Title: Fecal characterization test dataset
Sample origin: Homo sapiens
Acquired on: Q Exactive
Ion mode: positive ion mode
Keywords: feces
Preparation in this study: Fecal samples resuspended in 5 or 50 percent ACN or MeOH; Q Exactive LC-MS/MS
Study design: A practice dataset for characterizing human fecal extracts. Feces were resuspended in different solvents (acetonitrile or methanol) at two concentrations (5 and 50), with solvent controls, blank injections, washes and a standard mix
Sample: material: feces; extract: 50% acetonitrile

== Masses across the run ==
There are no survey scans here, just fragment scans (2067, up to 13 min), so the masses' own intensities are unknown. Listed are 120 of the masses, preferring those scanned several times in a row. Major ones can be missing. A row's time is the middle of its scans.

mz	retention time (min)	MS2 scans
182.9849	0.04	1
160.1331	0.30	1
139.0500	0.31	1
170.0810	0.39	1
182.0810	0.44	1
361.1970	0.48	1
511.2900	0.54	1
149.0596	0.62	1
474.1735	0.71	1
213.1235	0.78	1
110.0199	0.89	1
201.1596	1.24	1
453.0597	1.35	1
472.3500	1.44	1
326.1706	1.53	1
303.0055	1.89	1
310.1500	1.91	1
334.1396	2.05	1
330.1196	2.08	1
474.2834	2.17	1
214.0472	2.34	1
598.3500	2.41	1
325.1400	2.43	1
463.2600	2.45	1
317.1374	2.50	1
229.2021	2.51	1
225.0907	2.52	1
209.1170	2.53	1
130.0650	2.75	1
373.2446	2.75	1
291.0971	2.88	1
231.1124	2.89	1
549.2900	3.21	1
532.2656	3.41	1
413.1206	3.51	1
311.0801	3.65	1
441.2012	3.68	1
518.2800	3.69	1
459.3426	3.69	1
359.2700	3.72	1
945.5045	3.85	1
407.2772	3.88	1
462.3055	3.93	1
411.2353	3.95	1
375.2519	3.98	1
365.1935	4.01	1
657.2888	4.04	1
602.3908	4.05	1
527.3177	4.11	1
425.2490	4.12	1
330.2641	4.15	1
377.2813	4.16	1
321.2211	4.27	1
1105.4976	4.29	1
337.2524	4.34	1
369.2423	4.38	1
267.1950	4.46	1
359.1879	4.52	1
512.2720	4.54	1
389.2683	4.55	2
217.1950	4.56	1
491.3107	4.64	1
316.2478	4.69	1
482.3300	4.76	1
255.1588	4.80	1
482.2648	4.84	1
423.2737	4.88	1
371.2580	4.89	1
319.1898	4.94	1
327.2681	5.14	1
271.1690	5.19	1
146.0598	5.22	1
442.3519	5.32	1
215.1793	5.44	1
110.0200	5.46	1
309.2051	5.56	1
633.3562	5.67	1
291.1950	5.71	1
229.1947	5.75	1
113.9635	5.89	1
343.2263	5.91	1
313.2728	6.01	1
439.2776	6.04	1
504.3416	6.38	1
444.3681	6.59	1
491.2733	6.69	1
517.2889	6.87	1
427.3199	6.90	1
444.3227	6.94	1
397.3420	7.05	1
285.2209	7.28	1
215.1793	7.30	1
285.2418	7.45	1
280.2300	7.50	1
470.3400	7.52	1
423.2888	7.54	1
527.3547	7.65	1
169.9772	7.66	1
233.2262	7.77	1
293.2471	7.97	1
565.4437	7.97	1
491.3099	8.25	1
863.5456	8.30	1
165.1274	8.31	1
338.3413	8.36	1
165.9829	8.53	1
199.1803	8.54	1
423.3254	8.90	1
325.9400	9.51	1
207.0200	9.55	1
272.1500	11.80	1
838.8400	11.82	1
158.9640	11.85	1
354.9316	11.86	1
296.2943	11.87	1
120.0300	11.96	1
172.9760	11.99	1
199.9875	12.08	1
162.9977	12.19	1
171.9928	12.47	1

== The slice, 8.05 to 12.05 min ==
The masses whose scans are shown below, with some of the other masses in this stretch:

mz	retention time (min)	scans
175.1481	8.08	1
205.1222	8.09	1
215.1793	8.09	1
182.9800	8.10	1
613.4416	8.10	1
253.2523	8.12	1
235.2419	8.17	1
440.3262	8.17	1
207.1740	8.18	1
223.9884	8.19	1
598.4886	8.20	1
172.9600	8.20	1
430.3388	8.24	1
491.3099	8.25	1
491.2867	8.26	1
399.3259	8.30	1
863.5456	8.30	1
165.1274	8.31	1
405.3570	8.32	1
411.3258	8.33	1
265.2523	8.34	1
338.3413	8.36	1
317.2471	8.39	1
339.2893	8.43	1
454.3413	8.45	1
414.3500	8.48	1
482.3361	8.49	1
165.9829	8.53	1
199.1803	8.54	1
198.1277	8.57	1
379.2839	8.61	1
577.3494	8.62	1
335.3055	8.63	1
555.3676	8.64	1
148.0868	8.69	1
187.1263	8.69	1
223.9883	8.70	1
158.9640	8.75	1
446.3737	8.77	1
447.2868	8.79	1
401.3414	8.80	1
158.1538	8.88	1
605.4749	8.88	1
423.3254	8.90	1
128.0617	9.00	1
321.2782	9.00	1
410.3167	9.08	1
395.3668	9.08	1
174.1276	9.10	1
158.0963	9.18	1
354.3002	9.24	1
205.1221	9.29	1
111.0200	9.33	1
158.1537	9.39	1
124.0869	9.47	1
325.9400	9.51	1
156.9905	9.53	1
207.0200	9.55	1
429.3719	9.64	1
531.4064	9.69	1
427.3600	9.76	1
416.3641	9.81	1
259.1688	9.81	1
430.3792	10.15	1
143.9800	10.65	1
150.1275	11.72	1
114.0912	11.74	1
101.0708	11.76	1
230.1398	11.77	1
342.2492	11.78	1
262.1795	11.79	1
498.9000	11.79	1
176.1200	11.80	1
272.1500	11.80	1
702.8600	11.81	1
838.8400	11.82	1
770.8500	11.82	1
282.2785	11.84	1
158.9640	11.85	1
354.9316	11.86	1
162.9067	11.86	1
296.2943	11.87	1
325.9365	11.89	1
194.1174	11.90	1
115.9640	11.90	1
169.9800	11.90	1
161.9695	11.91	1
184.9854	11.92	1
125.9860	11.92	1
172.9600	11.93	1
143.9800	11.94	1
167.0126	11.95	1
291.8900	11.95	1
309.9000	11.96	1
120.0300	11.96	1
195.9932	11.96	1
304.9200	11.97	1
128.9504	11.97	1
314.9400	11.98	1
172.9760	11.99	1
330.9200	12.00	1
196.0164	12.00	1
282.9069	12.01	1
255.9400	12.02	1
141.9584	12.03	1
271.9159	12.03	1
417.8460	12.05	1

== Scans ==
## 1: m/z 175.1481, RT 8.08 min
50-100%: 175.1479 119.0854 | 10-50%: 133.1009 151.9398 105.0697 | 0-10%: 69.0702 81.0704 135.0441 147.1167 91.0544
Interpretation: Ion formula C13H19+; adduct and structure open.
Annotated peaks:
- 69.0702: C5H9+
- 81.0704: C6H9+ (C7H10 lost)
- 91.0544: C7H7+ (C6H12 lost)
- 105.0697: C8H9+ (C5H10 lost)
- 119.0854: C9H11+ (C4H8 lost)
- 133.1009: C10H13+ (C3H6 lost)
- 147.1167: C11H15+ (C2H4 lost)
- 175.1479: precursor

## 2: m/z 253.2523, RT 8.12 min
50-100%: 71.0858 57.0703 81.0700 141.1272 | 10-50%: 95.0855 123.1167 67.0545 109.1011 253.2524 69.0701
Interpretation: Ion formula C17H33O+; adduct and structure open.
Annotated peaks:
- 57.0703: C4H9+
- 67.0545: C5H7+
- 69.0701: C5H9+
- 71.0858: C5H11+
- 81.0700: C6H9+
- 95.0855: C7H11+
- 109.1011: C8H13+
- 123.1167: C9H15+
- 141.1272: C9H17O+
- 253.2524: precursor

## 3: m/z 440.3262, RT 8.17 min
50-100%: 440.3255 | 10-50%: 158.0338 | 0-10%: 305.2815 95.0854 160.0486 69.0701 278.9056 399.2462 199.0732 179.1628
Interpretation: Fragments with one fitting formula: 95.0854 C7H11+, 69.0701 C5H9+.

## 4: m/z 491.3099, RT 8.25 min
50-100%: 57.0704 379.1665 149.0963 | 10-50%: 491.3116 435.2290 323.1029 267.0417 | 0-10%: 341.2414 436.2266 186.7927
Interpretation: Fragments with one fitting formula: 149.0963 C10H13O+, 57.0704 C4H9+.

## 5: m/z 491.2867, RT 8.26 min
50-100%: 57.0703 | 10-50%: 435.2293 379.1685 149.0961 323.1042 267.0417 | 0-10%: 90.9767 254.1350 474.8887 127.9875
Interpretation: Fragments with one fitting formula: 149.0961 C10H13O+, 57.0703 C4H9+.

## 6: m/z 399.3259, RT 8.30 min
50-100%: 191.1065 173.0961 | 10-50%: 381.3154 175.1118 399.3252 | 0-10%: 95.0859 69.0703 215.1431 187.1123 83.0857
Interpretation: Likely formula C27H42O2 ([M+H]+, ion C27H43O2+).
Annotated peaks:
- 69.0703: C5H9+
- 83.0857: C6H11+
- 95.0859: C7H11+
- 173.0961: C12H13O+
- 175.1118: C12H15O+
- 187.1123: C13H15O+
- 191.1065: C12H15O2+
- 215.1431: C15H19O+
- 381.3154: C27H41O+ (H2O lost)
- 399.3252: precursor
Ranked candidates for C27H42O2 [M+H]+:
- CC(C)CCCC(C)C1CCC2C3=C(CCC21C)C1(C)CCC(O)CC1=CC3=O 0.44
- CC1=C(C=CC2=CCCC3(C)C2CCC3C(C)CCCC(C)C)CC(O)CC1=O 0.06
- other 0.50

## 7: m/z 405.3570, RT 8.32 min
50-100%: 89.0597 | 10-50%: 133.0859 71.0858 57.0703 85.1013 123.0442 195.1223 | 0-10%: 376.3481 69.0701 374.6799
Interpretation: Likely formula C23H48O5 ([M+H]+, ion C23H49O5+). Class: Organooxygen compounds.
Annotated peaks:
- 57.0703: C4H9+
- 69.0701: C5H9+
- 71.0858: C5H11+
- 85.1013: C6H13+
- 195.1223: C8H19O5+

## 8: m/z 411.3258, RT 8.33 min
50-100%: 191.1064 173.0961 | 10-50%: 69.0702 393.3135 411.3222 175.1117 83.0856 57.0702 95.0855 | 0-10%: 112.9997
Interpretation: Ion formula C28H43O2+; adduct and structure open.
Annotated peaks:
- 57.0702: C4H9+
- 69.0702: C5H9+
- 83.0856: C6H11+
- 95.0855: C7H11+
- 173.0961: C12H13O+
- 175.1117: C12H15O+
- 191.1064: C12H15O2+
- 393.3135: C28H41O+ (H2O lost)
- 411.3222: precursor
Ranked candidates:
- Ergosterol peroxide, CC(C)C(C)C=CC(C)C1CCC2C1(C)CCC1C23C=CC2(CC(O)CCC12C)OO3 as [M+H-H2O]+ 0.26
- C=C(CCC(C)C1CCC2C3=C(CCC21C)C1(C)CCC(O)CC1=CC3=O)C(C)C as [M+H]+ (in silico) 0.12
- other 0.62

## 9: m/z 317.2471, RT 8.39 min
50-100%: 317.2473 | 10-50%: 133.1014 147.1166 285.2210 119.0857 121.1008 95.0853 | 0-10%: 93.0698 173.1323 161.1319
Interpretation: Ion formula C21H33O2+; adduct and structure open.
Annotated peaks:
- 93.0698: C7H9+
- 95.0853: C7H11+
- 119.0857: C9H11+
- 121.1008: C9H13+
- 133.1014: C10H13+
- 147.1166: C11H15+
- 161.1319: C12H17+
- 173.1323: C13H17+
- 285.2210: C20H29O+ (CH4O lost)
- 317.2473: precursor

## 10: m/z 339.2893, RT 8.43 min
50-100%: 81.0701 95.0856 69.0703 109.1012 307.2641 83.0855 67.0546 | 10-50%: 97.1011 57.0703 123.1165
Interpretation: Ion formula C21H39O3+; adduct and structure open.
Annotated peaks:
- 57.0703: C4H9+
- 67.0546: C5H7+
- 69.0703: C5H9+
- 81.0701: C6H9+
- 83.0855: C6H11+
- 95.0856: C7H11+
- 97.1011: C7H13+
- 109.1012: C8H13+
- 123.1165: C9H15+
- 307.2641: C20H35O2+ (CH4O lost)

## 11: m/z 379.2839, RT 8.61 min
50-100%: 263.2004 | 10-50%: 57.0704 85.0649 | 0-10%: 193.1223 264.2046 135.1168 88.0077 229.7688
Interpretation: Tentative composition C23H39O4+.
Annotated peaks:
- 57.0704: C4H9+
- 85.0649: C5H9O+
- 193.1223: C12H17O2+
- 263.2004: C17H27O2+

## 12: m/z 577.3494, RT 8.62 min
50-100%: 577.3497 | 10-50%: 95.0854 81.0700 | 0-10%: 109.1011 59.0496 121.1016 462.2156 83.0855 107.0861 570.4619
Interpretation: Ion formula C34H50NaO6+; adduct and structure open. Another ion of the same compound would help confirm this.
Annotated peaks:
- 59.0496: C3H7O+
- 81.0700: C6H9+
- 83.0855: C6H11+
- 95.0854: C7H11+
- 107.0861: C8H11+
- 109.1011: C8H13+
- 121.1016: C9H13+
- 577.3497: precursor

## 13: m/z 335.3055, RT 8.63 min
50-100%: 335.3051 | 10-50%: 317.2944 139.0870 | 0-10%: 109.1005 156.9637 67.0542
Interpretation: Ion formula C21H39N2O+; adduct and structure open.
Annotated peaks:
- 67.0542: C5H7+
- 109.1005: C8H13+
- 139.0870: C7H11N2O+
- 317.2944: C21H37N2+ (H2O lost)
- 335.3051: precursor
Ranked candidates for C21H38N2O [M+H]+:
- 1-(4,5-dihydroimidazol-1-yl)octadec-9-en-1-one, CCCCCCCCC=CCCCCCCCC(=O)N1C=NCC1 0.11
- N-(2-cyanoethyl)octadec-9-enamide, CCCCCCCCC=CCCCCCCCC(=O)NCCC#N 0.07
- 1-(1H-imidazol-5-yl)-2-tetradecylcyclobutan-1-ol, CCCCCCCCCCCCCCC1CCC1(O)c1cnc[nH]1 0.07
- other 0.75

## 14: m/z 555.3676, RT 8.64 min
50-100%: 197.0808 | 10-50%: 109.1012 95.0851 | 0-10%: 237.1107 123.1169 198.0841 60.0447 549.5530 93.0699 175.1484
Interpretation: Tentative composition C34H51O6+.
Annotated peaks:
- 93.0699: C7H9+
- 95.0851: C7H11+
- 109.1012: C8H13+
- 123.1169: C9H15+
- 175.1484: C13H19+
- 197.0808: C10H13O4+

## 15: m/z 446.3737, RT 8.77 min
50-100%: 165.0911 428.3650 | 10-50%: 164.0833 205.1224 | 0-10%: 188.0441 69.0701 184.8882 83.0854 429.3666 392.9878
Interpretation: Formula only (level 4): C27H47N3O2, [M+H]+.
Annotated peaks:
- 69.0701: C5H9+
- 164.0833: C10H12O2+•
- 165.0911: C10H13O2+
- 205.1224: C13H17O2+
- 428.3650: C27H46N3O+ (H2O lost)

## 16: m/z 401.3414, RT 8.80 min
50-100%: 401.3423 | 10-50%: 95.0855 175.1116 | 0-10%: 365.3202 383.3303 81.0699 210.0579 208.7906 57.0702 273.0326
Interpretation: Ion formula C27H45O2+; adduct and structure open. Class: Steroids and steroid derivatives.
Annotated peaks:
- 57.0702: C4H9+
- 81.0699: C6H9+
- 95.0855: C7H11+
- 175.1116: C12H15O+
- 365.3202: C27H41+ (2 H2O lost)
- 383.3303: C27H43O+ (H2O lost)
- 401.3423: precursor

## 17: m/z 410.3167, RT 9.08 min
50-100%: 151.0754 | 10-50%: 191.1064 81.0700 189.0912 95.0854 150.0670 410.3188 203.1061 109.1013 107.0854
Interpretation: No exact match. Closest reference: delta-Tocotrienol, CC(C)=CCCC(C)=CCCC(C)=CCCC1(C)CCc2cc(O)cc(C)c2O1 ([M]+ 396.3023), shifted by +14.0157 (+CH2). That gives C28H42O2+. Suggests one more CH2 (methylated form or homolog). The link is tentative.
Annotated peaks:
- 81.0700: C6H9+
- 95.0854: C7H11+
- 107.0854: C8H11+
- 109.1013: C8H13+
- 151.0754: C9H11O2+
- 189.0912: C12H13O2+
- 191.1064: C12H15O2+
- 203.1061: C13H15O2+
- 410.3188: precursor

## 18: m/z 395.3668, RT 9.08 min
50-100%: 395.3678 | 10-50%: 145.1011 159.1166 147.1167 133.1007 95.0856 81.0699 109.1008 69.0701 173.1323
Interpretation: Ion formula C29H47+; adduct and structure open. Class: Steroids and steroid derivatives.
Annotated peaks:
- 69.0701: C5H9+
- 81.0699: C6H9+
- 95.0856: C7H11+
- 109.1008: C8H13+
- 133.1007: C10H13+
- 145.1011: C11H13+
- 147.1167: C11H15+
- 159.1166: C12H15+
- 173.1323: C13H17+
- 395.3678: precursor
Ranked candidates:
- Ikshusterol, CCC(CCC(C)C1CCC2C3C(O)C=C4CC(O)CCC4(C)C3CCC12C)C(C)C as [M+H-2H2O]+ 0.14
- Stigmast-4-ene-3,6-diol, CCC(CCC(C)C1CCC2C3CC(O)C4=CC(O)CCC4(C)C3CCC12C)C(C)C as [M+H-2H2O]+ 0.04
- CCC(CCC(C)(O)C1CCC2C3CC=C4CC(O)CCC4(C)C3CCC21C)C(C)C as [M+H-2H2O]+ 0.04
- CCC(CCC(C)C1CCC2C3C=CC4=CC=CCC4(C)C3CCC12C)C(C)C as [M+H]+ 0.04
- other 0.74

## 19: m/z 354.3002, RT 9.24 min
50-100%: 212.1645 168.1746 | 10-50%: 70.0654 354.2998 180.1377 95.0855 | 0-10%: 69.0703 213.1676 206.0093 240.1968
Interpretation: Ion formula C21H40NO3+; adduct and structure open.
Annotated peaks:
- 69.0703: C5H9+
- 70.0654: C4H8N+
- 95.0855: C7H11+
- 168.1746: C11H22N+
- 180.1377: C11H18NO+
- 212.1645: C12H22NO2+
- 354.2998: precursor

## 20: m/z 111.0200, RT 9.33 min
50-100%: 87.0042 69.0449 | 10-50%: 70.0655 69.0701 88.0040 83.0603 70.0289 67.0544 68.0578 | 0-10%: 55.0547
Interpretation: No annotation.

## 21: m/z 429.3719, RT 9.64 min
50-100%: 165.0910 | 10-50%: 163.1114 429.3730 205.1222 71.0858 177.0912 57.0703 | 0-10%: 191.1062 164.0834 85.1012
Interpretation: Ion formula C29H49O2+; adduct and structure open. Class: Prenol lipids.
Annotated peaks:
- 57.0703: C4H9+
- 71.0858: C5H11+
- 85.1012: C6H13+
- 163.1114: C11H15O+
- 165.0910: C10H13O2+
- 177.0912: C11H13O2+
- 191.1062: C12H15O2+
- 205.1222: C13H17O2+
- 429.3730: precursor
Ranked candidates:
- Cc1c(C)c2c(c(C)c1O)C=CC(C)(CCCC(C)CCCC(C)CCCC(C)C)O2 as [M+H]+ 0.12
- Tocopherylquinone, CC1=C(C)C(=O)C(CCC(C)(O)CCCC(C)CCCC(C)CCCC(C)C)=C(C)C1=O as [M+H-H2O]+ 0.09
- Cc1c(C)c2c(c(C)c1O)CCC(C)(CCCC(C)CCCC(C)CCCC(C)(C)O)O2 as [M+H-H2O]+ 0.04
- 13-hydroxy-alpha-tocopherol, Cc1c(C)c2c(c(C)c1O)CCC(C)(CCCC(C)CCCC(C)CCCC(C)CO)O2 as [M+H-H2O]+ 0.03
- other 0.72

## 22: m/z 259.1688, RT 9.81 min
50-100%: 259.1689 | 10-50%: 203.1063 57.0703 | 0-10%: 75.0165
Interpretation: Likely formula C17H22O2 ([M+H]+, ion C17H23O2+).
Annotated peaks:
- 57.0703: C4H9+
- 203.1063: C13H15O2+ (C4H8 lost)
- 259.1689: precursor

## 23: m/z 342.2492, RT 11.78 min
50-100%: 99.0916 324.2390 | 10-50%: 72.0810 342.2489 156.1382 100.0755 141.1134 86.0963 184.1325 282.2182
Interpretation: Likely formula C16H31N5O3 ([M+H]+, ion C16H32N5O3+). Class: Carboxylic acids and derivatives.
Annotated peaks:
- 72.0810: C4H10N+
- 86.0963: C5H12N+
- 99.0916: C5H11N2+
- 100.0755: C5H10NO+
- 141.1134: C6H13N4+
- 156.1382: C9H18NO+
- 184.1325: C10H18NO2+
- 282.2182: C15H28N3O2+ (CH4N2O lost)
- 324.2390: C16H30N5O2+ (H2O lost)
- 342.2489: precursor
Ranked candidates for C16H31N5O3 [M+H]+:
- CCCC(=O)NC(CC(C)C)C(=O)NC(C=O)CCCN=C(N)N 0.15
- CC(C)CC(=O)NC(C(=O)NC(C=O)CCCNC(=N)N)C(C)C (in silico) 0.04
- other 0.81

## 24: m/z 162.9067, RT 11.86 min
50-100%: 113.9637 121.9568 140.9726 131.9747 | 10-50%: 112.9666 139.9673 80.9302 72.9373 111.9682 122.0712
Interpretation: Likely inorganic or metal-containing ion.

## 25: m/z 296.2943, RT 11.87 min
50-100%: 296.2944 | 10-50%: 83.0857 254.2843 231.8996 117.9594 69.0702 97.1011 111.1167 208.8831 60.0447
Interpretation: Tentative composition C19H38NO+. This spectrum alone may not be enough to confirm it.
Annotated peaks:
- 60.0447: C2H6NO+
- 69.0702: C5H9+
- 83.0857: C6H11+
- 97.1011: C7H13+
- 111.1167: C8H15+
- 254.2843: C17H36N+ (C2H2O lost)
- 296.2944: precursor

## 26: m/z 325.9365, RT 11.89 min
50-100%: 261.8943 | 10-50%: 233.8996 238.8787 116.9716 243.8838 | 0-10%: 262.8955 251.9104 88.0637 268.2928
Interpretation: Likely inorganic or metal-containing ion.

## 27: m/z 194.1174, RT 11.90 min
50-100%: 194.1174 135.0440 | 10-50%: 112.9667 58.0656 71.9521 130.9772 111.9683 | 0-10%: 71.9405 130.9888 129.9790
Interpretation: Likely formula C11H16NO2 ([M]+, ion C11H16NO2+).
Annotated peaks:
- 58.0656: C3H8N+
- 135.0440: C8H7O2+ (C3H9N lost)
- 194.1174: precursor
Ranked candidates for C11H16NO2 [M]+:
- (4-carboxyphenyl)methyl-trimethylazanium, C[N+](C)(C)Cc1ccc(C(=O)O)cc1 0.33
- other 0.67

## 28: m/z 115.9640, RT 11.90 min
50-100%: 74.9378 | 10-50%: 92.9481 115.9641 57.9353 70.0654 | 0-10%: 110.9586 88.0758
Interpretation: Likely inorganic or metal-containing ion.

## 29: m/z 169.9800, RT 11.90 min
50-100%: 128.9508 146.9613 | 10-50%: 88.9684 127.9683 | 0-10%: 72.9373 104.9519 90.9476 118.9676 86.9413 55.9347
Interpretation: Likely inorganic or metal-containing ion.

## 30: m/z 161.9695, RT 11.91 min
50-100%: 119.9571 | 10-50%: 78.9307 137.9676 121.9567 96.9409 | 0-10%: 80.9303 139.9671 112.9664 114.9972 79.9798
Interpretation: Likely inorganic or metal-containing ion.

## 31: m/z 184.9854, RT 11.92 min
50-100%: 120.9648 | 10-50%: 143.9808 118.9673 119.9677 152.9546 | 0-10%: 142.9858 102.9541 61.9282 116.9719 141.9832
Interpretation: Likely inorganic or metal-containing ion.

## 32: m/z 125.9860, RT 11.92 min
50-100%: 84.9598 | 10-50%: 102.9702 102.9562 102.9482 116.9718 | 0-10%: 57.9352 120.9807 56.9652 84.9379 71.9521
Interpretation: Likely inorganic or metal-containing ion.

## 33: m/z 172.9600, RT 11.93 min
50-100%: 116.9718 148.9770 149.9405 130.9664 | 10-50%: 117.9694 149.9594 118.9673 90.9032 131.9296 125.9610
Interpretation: Likely inorganic or metal-containing ion.

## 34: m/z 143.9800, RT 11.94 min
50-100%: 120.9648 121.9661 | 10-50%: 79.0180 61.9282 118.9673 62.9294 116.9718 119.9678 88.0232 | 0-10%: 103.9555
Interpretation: Likely inorganic or metal-containing ion.

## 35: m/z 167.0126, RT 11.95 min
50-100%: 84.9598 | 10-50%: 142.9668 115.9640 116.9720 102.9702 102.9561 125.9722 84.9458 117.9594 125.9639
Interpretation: Likely inorganic or metal-containing ion.

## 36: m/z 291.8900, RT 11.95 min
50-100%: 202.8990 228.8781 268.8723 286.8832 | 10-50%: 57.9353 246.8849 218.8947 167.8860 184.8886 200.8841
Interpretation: Likely inorganic or metal-containing ion.

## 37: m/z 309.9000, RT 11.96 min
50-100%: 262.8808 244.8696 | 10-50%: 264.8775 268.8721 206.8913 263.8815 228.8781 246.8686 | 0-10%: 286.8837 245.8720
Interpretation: Likely inorganic or metal-containing ion.

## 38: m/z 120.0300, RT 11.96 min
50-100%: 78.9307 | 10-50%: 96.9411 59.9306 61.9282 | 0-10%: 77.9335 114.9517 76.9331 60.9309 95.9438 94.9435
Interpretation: Likely inorganic or metal-containing ion.

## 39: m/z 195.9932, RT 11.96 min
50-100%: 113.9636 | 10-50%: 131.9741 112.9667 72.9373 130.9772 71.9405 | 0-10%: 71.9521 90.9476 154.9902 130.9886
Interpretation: Likely inorganic or metal-containing ion.

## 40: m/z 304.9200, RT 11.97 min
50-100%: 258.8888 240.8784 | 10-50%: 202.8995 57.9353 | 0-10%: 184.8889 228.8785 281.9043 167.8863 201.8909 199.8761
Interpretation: Likely inorganic or metal-containing ion.

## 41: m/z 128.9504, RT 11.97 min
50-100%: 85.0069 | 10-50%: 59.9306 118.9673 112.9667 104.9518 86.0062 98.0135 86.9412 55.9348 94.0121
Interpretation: Likely inorganic or metal-containing ion.

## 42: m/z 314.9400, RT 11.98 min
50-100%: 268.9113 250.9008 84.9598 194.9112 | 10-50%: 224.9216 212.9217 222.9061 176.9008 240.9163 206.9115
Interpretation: Likely inorganic or metal-containing ion.

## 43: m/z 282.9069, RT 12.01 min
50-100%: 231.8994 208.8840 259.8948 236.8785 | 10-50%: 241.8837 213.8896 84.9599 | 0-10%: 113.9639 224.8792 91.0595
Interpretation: Likely inorganic or metal-containing ion.

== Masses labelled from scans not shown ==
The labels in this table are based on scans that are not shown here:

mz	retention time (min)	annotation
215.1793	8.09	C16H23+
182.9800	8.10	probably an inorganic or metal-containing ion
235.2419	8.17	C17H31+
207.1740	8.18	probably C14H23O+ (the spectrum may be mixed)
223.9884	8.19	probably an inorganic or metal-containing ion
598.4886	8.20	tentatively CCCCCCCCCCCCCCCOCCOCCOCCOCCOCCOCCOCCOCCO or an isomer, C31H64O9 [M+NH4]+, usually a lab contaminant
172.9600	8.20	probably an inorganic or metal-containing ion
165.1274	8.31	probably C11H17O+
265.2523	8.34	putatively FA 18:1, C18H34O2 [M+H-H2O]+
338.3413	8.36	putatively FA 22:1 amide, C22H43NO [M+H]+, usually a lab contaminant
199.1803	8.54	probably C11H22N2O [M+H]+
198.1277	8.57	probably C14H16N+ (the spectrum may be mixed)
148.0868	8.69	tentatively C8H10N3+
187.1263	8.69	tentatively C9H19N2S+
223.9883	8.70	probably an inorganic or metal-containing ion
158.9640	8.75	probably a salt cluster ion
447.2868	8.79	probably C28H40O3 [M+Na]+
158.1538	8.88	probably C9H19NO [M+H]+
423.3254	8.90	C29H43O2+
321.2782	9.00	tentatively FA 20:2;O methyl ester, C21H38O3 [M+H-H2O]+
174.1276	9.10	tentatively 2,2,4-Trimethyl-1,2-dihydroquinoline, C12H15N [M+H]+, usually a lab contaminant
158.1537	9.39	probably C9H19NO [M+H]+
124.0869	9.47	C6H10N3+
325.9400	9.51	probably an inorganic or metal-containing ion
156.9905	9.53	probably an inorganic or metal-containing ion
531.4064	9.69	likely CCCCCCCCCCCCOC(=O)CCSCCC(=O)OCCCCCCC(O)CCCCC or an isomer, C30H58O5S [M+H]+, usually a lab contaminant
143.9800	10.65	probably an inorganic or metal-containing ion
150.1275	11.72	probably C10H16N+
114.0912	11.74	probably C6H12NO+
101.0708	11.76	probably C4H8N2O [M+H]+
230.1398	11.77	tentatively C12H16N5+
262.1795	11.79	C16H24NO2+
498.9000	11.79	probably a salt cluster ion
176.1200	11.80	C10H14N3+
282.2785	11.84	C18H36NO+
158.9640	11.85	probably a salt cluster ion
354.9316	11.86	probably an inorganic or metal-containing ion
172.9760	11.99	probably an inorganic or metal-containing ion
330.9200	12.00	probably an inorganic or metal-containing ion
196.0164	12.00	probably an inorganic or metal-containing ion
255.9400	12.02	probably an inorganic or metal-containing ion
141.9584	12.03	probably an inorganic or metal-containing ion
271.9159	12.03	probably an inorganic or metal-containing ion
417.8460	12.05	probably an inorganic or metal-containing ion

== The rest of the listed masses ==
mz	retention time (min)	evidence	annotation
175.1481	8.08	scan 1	C13H19+
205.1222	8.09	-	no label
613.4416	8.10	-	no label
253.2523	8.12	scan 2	C17H33O+
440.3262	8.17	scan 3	no label
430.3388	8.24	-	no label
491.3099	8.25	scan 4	no label
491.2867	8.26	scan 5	no label
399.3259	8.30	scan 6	probably C27H42O2 [M+H]+
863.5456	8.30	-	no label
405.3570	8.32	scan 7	probably C23H48O5 [M+H]+
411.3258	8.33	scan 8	C28H43O2+
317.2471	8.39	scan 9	C21H33O2+
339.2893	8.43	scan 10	C21H39O3+
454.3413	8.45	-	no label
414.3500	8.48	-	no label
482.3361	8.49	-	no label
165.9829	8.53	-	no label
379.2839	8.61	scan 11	tentatively C23H39O4+
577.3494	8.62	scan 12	probably C34H50NaO6+
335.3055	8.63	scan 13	C21H39N2O+
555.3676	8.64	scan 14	tentatively C34H51O6+
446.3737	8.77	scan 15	probably C27H47N3O2 [M+H]+
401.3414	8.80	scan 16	C27H45O2+
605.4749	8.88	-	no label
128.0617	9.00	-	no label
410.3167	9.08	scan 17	C28H42O2+
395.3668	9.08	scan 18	C29H47+
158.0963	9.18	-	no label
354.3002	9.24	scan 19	C21H40NO3+
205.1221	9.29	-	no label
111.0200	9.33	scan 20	no label
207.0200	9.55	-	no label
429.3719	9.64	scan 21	C29H49O2+
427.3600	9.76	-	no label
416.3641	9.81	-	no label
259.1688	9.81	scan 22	probably C17H22O2 [M+H]+
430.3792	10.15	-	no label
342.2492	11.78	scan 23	probably C16H31N5O3 [M+H]+
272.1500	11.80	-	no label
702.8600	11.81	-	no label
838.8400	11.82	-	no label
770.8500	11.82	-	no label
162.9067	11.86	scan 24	probably an inorganic or metal-containing ion
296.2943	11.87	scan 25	tentatively C19H38NO+
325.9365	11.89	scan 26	probably an inorganic or metal-containing ion
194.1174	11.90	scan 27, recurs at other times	probably C11H16NO2 [M]+ (perhaps background, or a peak's tail)
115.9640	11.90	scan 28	probably an inorganic or metal-containing ion
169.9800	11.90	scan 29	probably an inorganic or metal-containing ion
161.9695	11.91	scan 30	probably an inorganic or metal-containing ion
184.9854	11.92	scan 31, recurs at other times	probably an inorganic or metal-containing ion (perhaps background, or a peak's tail)
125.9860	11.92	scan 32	probably an inorganic or metal-containing ion
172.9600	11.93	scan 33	probably an inorganic or metal-containing ion
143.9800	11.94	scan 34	probably an inorganic or metal-containing ion
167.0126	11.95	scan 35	probably an inorganic or metal-containing ion
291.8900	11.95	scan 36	probably an inorganic or metal-containing ion
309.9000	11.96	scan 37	probably an inorganic or metal-containing ion
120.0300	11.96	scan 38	probably an inorganic or metal-containing ion
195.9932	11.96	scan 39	probably an inorganic or metal-containing ion
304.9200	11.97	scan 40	probably an inorganic or metal-containing ion
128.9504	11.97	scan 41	probably an inorganic or metal-containing ion
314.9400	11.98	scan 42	probably an inorganic or metal-containing ion
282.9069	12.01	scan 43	probably an inorganic or metal-containing ion